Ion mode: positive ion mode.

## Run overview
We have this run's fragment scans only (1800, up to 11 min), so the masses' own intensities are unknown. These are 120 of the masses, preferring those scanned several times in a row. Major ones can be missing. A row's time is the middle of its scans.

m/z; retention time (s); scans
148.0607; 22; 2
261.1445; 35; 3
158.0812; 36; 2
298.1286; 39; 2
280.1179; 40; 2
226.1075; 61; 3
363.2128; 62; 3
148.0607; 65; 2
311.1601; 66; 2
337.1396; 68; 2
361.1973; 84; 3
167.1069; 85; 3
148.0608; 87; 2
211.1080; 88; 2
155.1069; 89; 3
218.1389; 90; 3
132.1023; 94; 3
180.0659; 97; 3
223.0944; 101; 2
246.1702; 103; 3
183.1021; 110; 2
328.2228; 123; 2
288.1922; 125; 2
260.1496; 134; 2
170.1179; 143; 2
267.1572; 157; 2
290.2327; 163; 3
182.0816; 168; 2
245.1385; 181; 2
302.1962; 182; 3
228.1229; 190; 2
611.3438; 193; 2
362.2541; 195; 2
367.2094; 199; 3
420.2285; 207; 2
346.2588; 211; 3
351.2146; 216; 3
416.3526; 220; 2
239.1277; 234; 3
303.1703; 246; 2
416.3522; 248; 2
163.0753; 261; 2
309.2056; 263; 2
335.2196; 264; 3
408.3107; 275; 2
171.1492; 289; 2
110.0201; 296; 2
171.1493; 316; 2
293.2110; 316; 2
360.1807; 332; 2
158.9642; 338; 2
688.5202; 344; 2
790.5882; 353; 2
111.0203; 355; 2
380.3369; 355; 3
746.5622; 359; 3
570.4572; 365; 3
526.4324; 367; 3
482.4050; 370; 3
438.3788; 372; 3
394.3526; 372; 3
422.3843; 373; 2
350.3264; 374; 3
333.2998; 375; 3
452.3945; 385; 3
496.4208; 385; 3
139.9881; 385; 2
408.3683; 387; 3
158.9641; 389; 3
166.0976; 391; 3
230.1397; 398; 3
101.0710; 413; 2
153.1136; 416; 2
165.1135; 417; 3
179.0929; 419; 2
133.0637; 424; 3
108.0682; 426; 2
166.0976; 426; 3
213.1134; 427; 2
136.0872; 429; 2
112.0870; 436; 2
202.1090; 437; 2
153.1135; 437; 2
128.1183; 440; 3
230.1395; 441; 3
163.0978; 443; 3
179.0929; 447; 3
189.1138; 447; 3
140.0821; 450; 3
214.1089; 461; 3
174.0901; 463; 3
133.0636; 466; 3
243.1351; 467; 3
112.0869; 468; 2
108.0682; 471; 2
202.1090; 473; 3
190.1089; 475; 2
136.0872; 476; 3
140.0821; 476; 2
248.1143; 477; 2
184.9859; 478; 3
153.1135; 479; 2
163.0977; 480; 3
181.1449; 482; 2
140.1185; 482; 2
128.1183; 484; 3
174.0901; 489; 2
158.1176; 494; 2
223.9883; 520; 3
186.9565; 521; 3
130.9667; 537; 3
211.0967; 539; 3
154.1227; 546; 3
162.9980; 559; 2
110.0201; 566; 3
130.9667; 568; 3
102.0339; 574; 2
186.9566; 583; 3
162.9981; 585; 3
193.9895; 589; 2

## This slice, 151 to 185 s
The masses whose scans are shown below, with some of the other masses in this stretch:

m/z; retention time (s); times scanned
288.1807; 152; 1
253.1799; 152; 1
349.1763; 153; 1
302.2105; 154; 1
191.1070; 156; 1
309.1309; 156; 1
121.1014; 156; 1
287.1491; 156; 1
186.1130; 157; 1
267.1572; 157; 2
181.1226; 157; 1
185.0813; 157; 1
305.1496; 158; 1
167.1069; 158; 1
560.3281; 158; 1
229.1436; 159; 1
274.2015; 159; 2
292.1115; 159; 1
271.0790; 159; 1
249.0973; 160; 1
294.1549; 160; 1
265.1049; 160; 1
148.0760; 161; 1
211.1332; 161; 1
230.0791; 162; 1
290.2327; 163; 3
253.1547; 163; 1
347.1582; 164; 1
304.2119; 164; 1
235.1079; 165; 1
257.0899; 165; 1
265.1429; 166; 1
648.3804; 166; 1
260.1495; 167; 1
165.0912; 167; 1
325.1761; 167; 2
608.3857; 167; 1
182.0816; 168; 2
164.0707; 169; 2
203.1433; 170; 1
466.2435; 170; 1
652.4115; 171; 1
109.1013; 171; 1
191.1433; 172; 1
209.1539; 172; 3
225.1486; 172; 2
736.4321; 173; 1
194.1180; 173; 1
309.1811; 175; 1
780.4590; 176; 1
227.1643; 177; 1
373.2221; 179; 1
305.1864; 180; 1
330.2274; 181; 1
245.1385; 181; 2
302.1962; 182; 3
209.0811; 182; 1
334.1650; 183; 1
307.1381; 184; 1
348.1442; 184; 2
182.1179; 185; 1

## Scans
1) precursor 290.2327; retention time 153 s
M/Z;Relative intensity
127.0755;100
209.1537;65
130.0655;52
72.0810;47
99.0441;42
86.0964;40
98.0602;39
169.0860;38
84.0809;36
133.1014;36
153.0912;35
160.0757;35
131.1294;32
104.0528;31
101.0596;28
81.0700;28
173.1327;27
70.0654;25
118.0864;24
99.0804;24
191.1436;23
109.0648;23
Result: Best ion formula, uncertain: C15H32NO4+. Estimated probability 0.56.
Peaks:
209.1537: C13H21O2+
191.1436: C13H19O+
173.1327: C13H17+
153.0912: C9H13O2+
133.1014: C10H13+
127.0755: C7H11O2+
109.0648: C7H9O+
101.0596: C5H9O2+
99.0804: C6H11O+
99.0441: C5H7O2+
81.0700: C6H9+

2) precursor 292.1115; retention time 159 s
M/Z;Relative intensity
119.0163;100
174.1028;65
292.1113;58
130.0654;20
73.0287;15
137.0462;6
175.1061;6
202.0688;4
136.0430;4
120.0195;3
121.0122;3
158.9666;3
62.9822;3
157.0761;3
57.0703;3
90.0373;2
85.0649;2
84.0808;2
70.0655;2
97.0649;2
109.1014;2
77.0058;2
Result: C14H18N3O2S+; most likely C14H17N3O2S as [M+H]+. No structure assigned. Estimated probability 0.71.
Peaks:
292.1113: C14H18N3O2S+ (precursor)
174.1028: C10H12N3+
130.0654: C9H8N+
119.0163: C4H7O2S+
73.0287: C3H5O2+

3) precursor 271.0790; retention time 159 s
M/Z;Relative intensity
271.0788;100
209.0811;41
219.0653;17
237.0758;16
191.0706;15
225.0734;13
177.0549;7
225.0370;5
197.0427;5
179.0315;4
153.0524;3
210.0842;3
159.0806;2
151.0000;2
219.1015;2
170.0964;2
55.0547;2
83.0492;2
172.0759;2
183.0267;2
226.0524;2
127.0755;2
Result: C10H16NaO7+; most likely C10H16O7 as [M+Na]+. No structure assigned.

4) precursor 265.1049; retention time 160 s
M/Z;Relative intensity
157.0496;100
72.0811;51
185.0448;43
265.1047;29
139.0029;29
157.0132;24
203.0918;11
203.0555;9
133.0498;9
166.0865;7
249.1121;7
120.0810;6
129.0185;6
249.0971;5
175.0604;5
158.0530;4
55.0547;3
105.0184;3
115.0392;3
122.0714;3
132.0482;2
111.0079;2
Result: C12H18NaO5+; most likely C12H18O5 as [M+Na]+. No structure assigned. This scan alone may not settle the call. Estimated probability 0.77.
Peaks:
265.1047: C12H18NaO5+ (precursor)
203.0918: C9H15O5+ loss of C3H3Na
185.0448: C8H9O5+ loss of C4H9Na
175.0604: C7H11O5+ loss of C5H7Na
157.0496: C7H9O4+
157.0132: C6H5O5+
133.0498: C5H9O4+
129.0185: C5H5O4+

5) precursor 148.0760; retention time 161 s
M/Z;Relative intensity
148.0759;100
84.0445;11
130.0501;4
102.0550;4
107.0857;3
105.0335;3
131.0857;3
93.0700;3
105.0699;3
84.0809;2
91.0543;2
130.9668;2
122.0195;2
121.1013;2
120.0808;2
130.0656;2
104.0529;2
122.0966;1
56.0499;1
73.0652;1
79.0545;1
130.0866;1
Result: Best ion formula, uncertain: C9H10NO+. Possibly formed in the source. Estimated probability 0.63.
Peaks:
148.0759: C9H10NO+ (precursor)
130.0656: C9H8N+ loss of H2O
120.0808: C8H10N+ loss of CO
105.0699: C8H9+ loss of HNCO
105.0335: C7H5O+ loss of C2H5N
93.0700: C7H9+ loss of C2HNO
91.0543: C7H7+ loss of C2H3NO
84.0445: C4H6NO+ loss of C5H4
79.0545: C6H7+ loss of C3H3NO
56.0499: C3H6N+ loss of C6H4O

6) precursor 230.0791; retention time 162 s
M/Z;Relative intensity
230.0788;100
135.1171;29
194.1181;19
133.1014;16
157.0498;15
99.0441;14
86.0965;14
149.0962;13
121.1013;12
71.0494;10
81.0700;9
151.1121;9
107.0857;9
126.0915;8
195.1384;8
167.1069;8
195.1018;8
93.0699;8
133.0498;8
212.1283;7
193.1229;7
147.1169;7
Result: Best ion formula, uncertain: C11H13NNaO3+. Another ion of the same compound would help confirm this. Estimated probability 0.89.
Peaks:
230.0788: C11H13NNaO3+ (precursor)
157.0498: C8H8NNaO+•
149.0962: C10H13O+ loss of CNNaO2
133.1014: C10H13+ loss of CNNaO3
126.0915: C7H12NO+
121.1013: C9H13+
107.0857: C8H11+
99.0441: C5H7O2+
93.0699: C7H9+
81.0700: C6H9+
71.0494: C4H7O+

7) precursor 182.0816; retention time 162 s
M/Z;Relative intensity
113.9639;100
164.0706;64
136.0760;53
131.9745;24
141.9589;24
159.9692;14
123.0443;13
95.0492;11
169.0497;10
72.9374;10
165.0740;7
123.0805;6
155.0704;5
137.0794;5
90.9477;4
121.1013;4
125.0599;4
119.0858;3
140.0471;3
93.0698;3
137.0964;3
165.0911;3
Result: C9H12NO3+; most likely C9H11NO3 as [M+H]+. No structure assigned. Much of the strong signal is not assigned to this ion.

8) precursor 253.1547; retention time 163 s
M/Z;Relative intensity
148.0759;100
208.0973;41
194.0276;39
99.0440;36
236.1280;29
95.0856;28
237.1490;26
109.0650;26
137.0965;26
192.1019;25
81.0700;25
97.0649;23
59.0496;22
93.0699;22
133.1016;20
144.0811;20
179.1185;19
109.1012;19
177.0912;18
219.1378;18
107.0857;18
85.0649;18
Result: Best ion formula, uncertain: C13H21N2O3+. This scan alone may not settle the call. Estimated probability 0.76.
Peaks:
236.1280: C13H18NO3+ loss of NH3
208.0973: C11H14NO3+ loss of C2H7N
192.1019: C11H14NO2+ loss of C2H7NO
179.1185: C10H15N2O+ loss of C3H6O2
177.0912: C11H13O2+ loss of C2H8N2O
148.0759: C9H10NO+
144.0811: C10H10N+
137.0965: C9H13O+
133.1016: C10H13+
109.1012: C8H13+
109.0650: C7H9O+
107.0857: C8H11+
99.0440: C5H7O2+
97.0649: C6H9O+
95.0856: C7H11+
93.0699: C7H9+
85.0649: C5H9O+
81.0700: C6H9+
59.0496: C3H7O+

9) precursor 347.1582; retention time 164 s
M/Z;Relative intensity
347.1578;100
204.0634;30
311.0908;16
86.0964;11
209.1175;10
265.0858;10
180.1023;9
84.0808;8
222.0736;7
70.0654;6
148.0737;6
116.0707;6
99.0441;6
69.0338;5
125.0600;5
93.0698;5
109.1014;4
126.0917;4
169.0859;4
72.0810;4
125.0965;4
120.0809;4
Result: Best ion formula, uncertain: C16H24N2NaO5+. Another ion of the same compound would help confirm this. Estimated probability 0.65.
Peaks:
347.1578: C16H24N2NaO5+ (precursor)
222.0736: C9H13NNaO4+
209.1175: C12H17O3+
204.0634: C9H11NNaO3+
180.1023: C10H14NO2+
169.0859: C9H13O3+
148.0737: C7H11NNaO+
126.0917: C7H12NO+
125.0965: C8H13O+
125.0600: C7H9O2+
120.0809: C8H10N+
116.0707: C5H10NO2+
109.1014: C8H13+
99.0441: C5H7O2+
93.0698: C7H9+
86.0964: C5H12N+
84.0808: C5H10N+
72.0810: C4H10N+
70.0654: C4H8N+
69.0338: C4H5O+

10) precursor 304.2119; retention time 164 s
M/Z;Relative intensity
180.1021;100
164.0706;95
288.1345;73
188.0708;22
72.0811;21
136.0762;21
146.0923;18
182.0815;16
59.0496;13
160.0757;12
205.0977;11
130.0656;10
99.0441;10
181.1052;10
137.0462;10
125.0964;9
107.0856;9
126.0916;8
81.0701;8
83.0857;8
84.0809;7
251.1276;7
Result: Best ion formula, uncertain: C15H30NO5+. This scan alone may not settle the call. Much of the strong signal is not assigned to this ion.

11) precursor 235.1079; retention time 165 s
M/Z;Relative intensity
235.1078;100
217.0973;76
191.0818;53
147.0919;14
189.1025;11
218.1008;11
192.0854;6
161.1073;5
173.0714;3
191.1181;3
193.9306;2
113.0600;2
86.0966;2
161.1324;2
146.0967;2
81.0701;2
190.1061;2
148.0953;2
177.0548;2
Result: [M+H]+ of C12H14N2O3; best candidate, uncertain: 4-(2-hydroxyethyl)-6,7-dimethyl-1H-quinoxaline-2,3-dione, Cc1cc2[nH]c(=O)c(=O)n(CCO)c2cc1C. Estimated probability 0.55.
Ranked candidates for C12H14N2O3 [M+H]+:
4-(2-hydroxyethyl)-6,7-dimethyl-1H-quinoxaline-2,3-dione, Cc1cc2[nH]c(=O)c(=O)n(CCO)c2cc1C 0.55
not listed 0.45
Peaks:
235.1078: C12H15N2O3+ (precursor)
217.0973: C12H13N2O2+ loss of H2O
191.0818: C10H11N2O2+ loss of C2H4O
189.1025: C11H13N2O+ loss of CH2O2
173.0714: C10H9N2O+ loss of C2H6O2
161.1073: C10H13N2+ loss of C2H2O3
147.0919: C9H11N2+ loss of C3H4O3

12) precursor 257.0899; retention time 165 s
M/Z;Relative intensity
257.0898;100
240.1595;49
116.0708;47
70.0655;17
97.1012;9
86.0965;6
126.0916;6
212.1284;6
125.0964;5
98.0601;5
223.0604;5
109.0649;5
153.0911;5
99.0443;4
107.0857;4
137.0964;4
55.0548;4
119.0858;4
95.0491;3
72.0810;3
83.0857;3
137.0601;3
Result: Comes out with scan 11, and together they fit one molecule, C12H14N2O3, as [M+H]+ there and [M+Na]+ here. The ion is then C12H14N2NaO3+.
Peaks:
257.0898: C12H14N2NaO3+ (precursor)
153.0911: C9H13O2+
137.0964: C9H13O+
137.0601: C8H9O2+
126.0916: C7H12NO+
125.0964: C8H13O+
119.0858: C9H11+
116.0708: C5H10NO2+
109.0649: C7H9O+
107.0857: C8H11+
99.0443: C5H7O2+
98.0601: C5H8NO+
95.0491: C6H7O+
83.0857: C6H11+
72.0810: C4H10N+
70.0655: C4H8N+
55.0548: C4H7+

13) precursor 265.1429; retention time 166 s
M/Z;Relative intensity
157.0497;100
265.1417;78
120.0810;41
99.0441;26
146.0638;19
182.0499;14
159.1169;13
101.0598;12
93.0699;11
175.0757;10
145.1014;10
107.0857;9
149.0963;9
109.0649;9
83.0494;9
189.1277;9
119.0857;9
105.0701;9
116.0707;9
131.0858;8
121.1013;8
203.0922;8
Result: By mass alone: 159.1169 C12H15+, 149.0963 C10H13O+, 145.1014 C11H13+, 131.0858 C10H11+, 121.1013 C9H13+, 120.0810 C8H10N+, 119.0857 C9H11+, 116.0707 C5H10NO2+, 109.0649 C7H9O+, 107.0857 C8H11+, 105.0701 C8H9+, 101.0598 C5H9O2+, 99.0441 C5H7O2+, 93.0699 C7H9+, 83.0494 C5H7O+. Often a marker: 120.0810 (phenylalanine immonium); isomers are possible.

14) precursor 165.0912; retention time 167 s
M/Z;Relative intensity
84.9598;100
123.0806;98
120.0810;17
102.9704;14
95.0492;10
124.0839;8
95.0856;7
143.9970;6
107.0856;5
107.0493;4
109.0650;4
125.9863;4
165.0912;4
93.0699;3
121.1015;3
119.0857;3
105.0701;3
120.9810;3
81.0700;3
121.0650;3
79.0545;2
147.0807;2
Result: Losses from the precursor: C2H2O to 123.0806. By mass alone: 123.0806 C8H11O+, 120.0810 C8H10N+, 107.0856 C8H11+, 95.0856 C7H11+, 95.0492 C6H7O+. Often a marker: 120.0810 (phenylalanine immonium); isomers are possible.

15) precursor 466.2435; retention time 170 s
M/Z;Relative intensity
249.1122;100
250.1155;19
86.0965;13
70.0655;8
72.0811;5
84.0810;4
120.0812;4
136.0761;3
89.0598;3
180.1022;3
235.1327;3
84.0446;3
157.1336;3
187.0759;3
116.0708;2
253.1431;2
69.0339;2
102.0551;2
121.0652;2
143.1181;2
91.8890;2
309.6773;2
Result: Best ion formula, uncertain: C24H36NO8+. Estimated probability 0.83.
Peaks:
249.1122: C14H17O4+

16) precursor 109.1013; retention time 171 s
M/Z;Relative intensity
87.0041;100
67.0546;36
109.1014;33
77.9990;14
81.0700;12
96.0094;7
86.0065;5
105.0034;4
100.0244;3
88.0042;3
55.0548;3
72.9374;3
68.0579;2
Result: Composition C8H13+; not identified further. This scan alone may not settle the call. Much of the strong signal is not assigned to this ion.

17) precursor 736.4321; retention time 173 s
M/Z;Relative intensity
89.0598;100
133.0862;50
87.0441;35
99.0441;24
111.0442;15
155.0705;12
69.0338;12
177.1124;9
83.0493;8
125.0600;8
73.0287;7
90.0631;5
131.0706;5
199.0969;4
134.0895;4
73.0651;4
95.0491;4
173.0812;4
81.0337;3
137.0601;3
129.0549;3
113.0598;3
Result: C32H66NO17+; most likely C32H62O17 as [M+NH4]+. No structure assigned. Estimated probability 0.88.
Ranked candidates for C32H62O17 [M+NH4]+:
OCCOCCOCCOCCOCCOCCOCCOC1COC2C(OCCOCCOCCOCCOCCOCCO)COC12 (in silico) 0.12
not listed 0.88
Peaks:
199.0969: C10H15O4+
177.1124: C8H17O4+
155.0705: C8H11O3+
133.0862: C6H13O3+
131.0706: C6H11O3+
125.0600: C7H9O2+
111.0442: C6H7O2+
99.0441: C5H7O2+
89.0598: C4H9O2+
87.0441: C4H7O2+
83.0493: C5H7O+
73.0287: C3H5O2+
69.0338: C4H5O+

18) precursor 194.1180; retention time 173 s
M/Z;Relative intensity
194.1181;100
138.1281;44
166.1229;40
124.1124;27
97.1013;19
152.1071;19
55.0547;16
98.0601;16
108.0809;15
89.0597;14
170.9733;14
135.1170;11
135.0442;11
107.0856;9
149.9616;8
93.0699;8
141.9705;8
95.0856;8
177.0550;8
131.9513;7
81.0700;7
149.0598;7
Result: Best ion formula, uncertain: C11H16NO2+. This scan alone may not settle the call. Estimated probability 0.88.
Peaks:
194.1181: C11H16NO2+ (precursor)
166.1229: C10H16NO+ loss of CO
152.1071: C9H14NO+ loss of C2H2O
149.0598: C9H9O2+ loss of C2H7N
138.1281: C9H16N+ loss of C2O2
135.1170: C10H15+ loss of CHNO2
135.0442: C8H7O2+ loss of C3H9N
124.1124: C8H14N+ loss of C3H2O2
108.0809: C7H10N+ loss of C4H6O2
107.0856: C8H11+ loss of C3H5NO2
98.0601: C5H8NO+ loss of C6H8O
97.1013: C7H13+ loss of C4H3NO2
95.0856: C7H11+ loss of C4H5NO2
93.0699: C7H9+
81.0700: C6H9+
55.0547: C4H7+

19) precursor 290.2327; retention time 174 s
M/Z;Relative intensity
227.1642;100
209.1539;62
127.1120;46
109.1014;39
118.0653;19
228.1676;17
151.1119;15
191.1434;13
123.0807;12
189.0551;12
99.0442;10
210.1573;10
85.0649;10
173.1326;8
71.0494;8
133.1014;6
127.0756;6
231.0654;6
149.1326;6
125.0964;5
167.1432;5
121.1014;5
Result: C15H32NO4+; most likely C15H28O4 as [M+NH4]+. No structure assigned. Estimated probability 0.84.
Peaks:
227.1642: C13H23O3+
209.1539: C13H21O2+
191.1434: C13H19O+
173.1326: C13H17+
151.1119: C10H15O+
149.1326: C11H17+
133.1014: C10H13+
127.1120: C8H15O+
127.0756: C7H11O2+
125.0964: C8H13O+
123.0807: C8H11O+
121.1014: C9H13+
109.1014: C8H13+
99.0442: C5H7O2+
85.0649: C5H9O+
71.0494: C4H7O+

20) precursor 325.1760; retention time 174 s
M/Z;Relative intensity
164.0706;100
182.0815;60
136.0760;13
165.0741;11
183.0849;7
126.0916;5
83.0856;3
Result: Best ion formula, uncertain: C16H25N2O5+. Another ion of the same compound would help confirm this. Estimated probability 0.81.
Peaks:
182.0815: C9H12NO3+
164.0706: C9H10NO2+
136.0760: C8H10NO+
126.0916: C7H12NO+

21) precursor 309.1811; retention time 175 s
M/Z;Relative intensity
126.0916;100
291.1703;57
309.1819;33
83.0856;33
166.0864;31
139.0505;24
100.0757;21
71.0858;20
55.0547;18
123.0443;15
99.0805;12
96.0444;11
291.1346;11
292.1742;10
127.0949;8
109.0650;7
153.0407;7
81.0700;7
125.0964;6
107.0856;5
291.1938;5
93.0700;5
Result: Composition C16H25N2O4+; not identified further. This scan alone may not settle the call. Estimated probability 0.92.
Peaks:
309.1819: C16H25N2O4+ (precursor)
291.1703: C16H23N2O3+ loss of H2O
166.0864: C9H12NO2+
139.0505: C6H7N2O2+
126.0916: C7H12NO+
125.0964: C8H13O+
123.0443: C7H7O2+
109.0650: C7H9O+
107.0856: C8H11+
100.0757: C5H10NO+
99.0805: C6H11O+
96.0444: C5H6NO+
93.0700: C7H9+
83.0856: C6H11+
81.0700: C6H9+
71.0858: C5H11+
55.0547: C4H7+

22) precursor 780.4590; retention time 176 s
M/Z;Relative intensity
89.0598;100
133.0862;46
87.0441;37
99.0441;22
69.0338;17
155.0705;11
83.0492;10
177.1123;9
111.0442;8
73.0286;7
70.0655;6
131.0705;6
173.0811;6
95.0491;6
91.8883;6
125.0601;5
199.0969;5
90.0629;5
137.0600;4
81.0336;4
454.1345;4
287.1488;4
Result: By mass alone: 155.0705 C8H11O3+, 133.0862 C6H13O3+, 131.0705 C6H11O3+, 125.0601 C7H9O2+, 111.0442 C6H7O2+, 99.0441 C5H7O2+, 95.0491 C6H7O+, 89.0598 C4H9O2+, 87.0441 C4H7O2+, 83.0492 C5H7O+, 73.0286 C3H5O2+, 70.0655 C4H8N+, 69.0338 C4H5O+. Often a marker: 133.0862 (polyethylene glycol unit), 89.0598 (polyethylene glycol unit); isomers are possible.

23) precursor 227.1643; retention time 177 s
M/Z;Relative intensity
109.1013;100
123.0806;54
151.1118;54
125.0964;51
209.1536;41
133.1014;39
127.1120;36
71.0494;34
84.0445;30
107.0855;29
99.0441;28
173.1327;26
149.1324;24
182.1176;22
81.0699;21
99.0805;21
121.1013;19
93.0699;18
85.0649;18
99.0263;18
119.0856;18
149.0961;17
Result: C13H23O3+; most likely C13H22O3 as [M+H]+. No structure assigned. Estimated probability 0.81.
Peaks:
209.1536: C13H21O2+ loss of H2O
173.1327: C13H17+ loss of 3 H2O
151.1118: C10H15O+ loss of C3H8O2
149.1324: C11H17+ loss of C2H6O3
149.0961: C10H13O+
133.1014: C10H13+
127.1120: C8H15O+
125.0964: C8H13O+
123.0806: C8H11O+
121.1013: C9H13+
119.0856: C9H11+
109.1013: C8H13+
107.0855: C8H11+
99.0805: C6H11O+
99.0441: C5H7O2+
93.0699: C7H9+
85.0649: C5H9O+
81.0699: C6H9+
71.0494: C4H7O+

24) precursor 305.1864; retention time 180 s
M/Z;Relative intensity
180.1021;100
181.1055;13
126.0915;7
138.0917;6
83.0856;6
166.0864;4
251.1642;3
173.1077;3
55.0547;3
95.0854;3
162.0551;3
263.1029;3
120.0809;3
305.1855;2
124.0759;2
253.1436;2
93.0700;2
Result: Composition C17H25N2O3+; not identified further. This scan alone may not settle the call. Estimated probability 0.91.
Peaks:
305.1855: C17H25N2O3+ (precursor)
180.1021: C10H14NO2+
138.0917: C8H12NO+
126.0915: C7H12NO+
83.0856: C6H11+

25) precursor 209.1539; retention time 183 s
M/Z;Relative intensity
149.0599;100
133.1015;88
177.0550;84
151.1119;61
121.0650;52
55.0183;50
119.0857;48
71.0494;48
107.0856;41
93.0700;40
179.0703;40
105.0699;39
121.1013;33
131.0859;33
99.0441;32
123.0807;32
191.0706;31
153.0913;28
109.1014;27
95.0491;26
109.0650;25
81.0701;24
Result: C13H21O2+; most likely C13H20O2 as [M+H]+. No structure assigned. Estimated probability 0.89.
Peaks:
153.0913: C9H13O2+ loss of C4H8
151.1119: C10H15O+ loss of C3H6O
133.1015: C10H13+ loss of C3H8O2
131.0859: C10H11+
123.0807: C8H11O+ loss of C5H10O
121.1013: C9H13+ loss of C4H8O2
121.0650: C8H9O+ loss of C5H12O
119.0857: C9H11+ loss of C4H10O2
109.1014: C8H13+
109.0650: C7H9O+
107.0856: C8H11+
105.0699: C8H9+
99.0441: C5H7O2+
95.0491: C6H7O+
93.0700: C7H9+
81.0701: C6H9+
71.0494: C4H7O+
55.0183: C3H3O+

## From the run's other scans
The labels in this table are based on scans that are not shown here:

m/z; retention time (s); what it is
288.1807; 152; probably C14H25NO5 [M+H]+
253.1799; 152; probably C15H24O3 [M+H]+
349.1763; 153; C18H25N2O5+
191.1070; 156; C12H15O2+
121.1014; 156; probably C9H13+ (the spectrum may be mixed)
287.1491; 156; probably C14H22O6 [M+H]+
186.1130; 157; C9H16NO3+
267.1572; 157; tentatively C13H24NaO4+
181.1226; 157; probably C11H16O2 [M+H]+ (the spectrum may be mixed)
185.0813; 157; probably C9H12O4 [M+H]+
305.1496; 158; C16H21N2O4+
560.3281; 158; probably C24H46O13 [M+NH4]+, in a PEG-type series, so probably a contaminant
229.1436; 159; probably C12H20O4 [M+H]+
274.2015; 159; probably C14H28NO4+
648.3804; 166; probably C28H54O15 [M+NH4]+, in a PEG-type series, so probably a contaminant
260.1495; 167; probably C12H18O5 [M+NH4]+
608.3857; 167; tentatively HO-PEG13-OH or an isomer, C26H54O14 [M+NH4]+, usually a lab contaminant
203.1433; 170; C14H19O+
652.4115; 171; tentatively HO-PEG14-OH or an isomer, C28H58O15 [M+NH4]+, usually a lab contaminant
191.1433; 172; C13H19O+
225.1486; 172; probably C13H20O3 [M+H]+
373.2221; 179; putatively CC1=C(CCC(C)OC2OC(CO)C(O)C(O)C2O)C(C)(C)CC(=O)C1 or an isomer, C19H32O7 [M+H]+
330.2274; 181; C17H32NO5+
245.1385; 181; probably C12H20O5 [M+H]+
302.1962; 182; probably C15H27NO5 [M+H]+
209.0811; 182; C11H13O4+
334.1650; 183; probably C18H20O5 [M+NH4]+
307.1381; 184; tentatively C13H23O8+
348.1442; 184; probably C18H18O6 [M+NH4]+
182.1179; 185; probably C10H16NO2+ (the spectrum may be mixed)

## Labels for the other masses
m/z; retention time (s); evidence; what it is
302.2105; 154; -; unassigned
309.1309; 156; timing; probably [M+Na]+ of the molecule that gives 287.1491 (C14H22O6)
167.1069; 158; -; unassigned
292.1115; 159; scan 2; probably C14H17N3O2S [M+H]+
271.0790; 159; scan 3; probably C10H16O7 [M+Na]+
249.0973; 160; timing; probably [M+H]+ of the molecule that gives 271.0790 (C10H16O7)
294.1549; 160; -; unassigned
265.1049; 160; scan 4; probably C12H18O5 [M+Na]+
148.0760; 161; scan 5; tentatively C9H10NO+
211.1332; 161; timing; probably [M+H-H2O]+ of the molecule that gives 229.1436 (C12H20O4)
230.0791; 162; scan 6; tentatively C11H13NNaO3+
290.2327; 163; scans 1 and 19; probably C15H28O4 [M+NH4]+
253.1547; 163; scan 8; tentatively C13H21N2O3+
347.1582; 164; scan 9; tentatively C16H24N2NaO5+
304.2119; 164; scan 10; tentatively C15H30NO5+ (the spectrum may be mixed)
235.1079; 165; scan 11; tentatively 4-(2-hydroxyethyl)-6,7-dimethyl-1H-quinoxaline-2,3-dione, C12H14N2O3 [M+H]+
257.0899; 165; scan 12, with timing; probably [M+Na]+ of the molecule that gives 235.1079 (C12H14N2O3)
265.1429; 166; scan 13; unassigned
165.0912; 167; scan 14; unassigned
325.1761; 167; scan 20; tentatively C16H25N2O5+
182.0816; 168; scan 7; probably C9H11NO3 [M+H]+ (the spectrum may be mixed)
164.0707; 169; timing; probably [M+H-H2O]+ of the molecule that gives 182.0816 (C9H11NO3)
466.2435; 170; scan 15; tentatively C24H36NO8+
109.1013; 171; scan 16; probably C8H13+ (the spectrum may be mixed)
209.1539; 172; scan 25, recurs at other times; probably C13H20O2 [M+H]+ (perhaps background, or a peak's tail)
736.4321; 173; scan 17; probably C32H62O17 [M+NH4]+, in a PEG-type series, so probably a contaminant
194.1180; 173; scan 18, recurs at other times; tentatively C11H16NO2+ (perhaps background, or a peak's tail)
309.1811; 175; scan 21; probably C16H25N2O4+
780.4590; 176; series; likely an ethoxylated polymer, one of a series 44.026 Da apart in neutral mass
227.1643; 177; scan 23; probably C13H22O3 [M+H]+
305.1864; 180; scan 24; probably C17H25N2O3+

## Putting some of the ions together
- At 156 s, 2 masses probably come from one molecule, C14H22O6: 287.1491 [M+H]+ and 309.1309 [M+Na]+.
- At 159 s, 2 masses probably come from one molecule, C12H20O4: 229.1436 [M+H]+ and 211.1332 [M+H-H2O]+.
- At 159 s, 2 masses probably come from one molecule, C10H16O7: 271.0790 [M+Na]+ and 249.0973 [M+H]+.
- At 165 s, 2 masses probably come from one molecule, tentatively 4-(2-hydroxyethyl)-6,7-dimethyl-1H-quinoxaline-2,3-dione (C12H14N2O3): 235.1079 [M+H]+ and 257.0899 [M+Na]+.
- At 168 s, 2 masses probably come from one molecule, C9H11NO3: 182.0816 [M+H]+ and 164.0707 [M+H-H2O]+.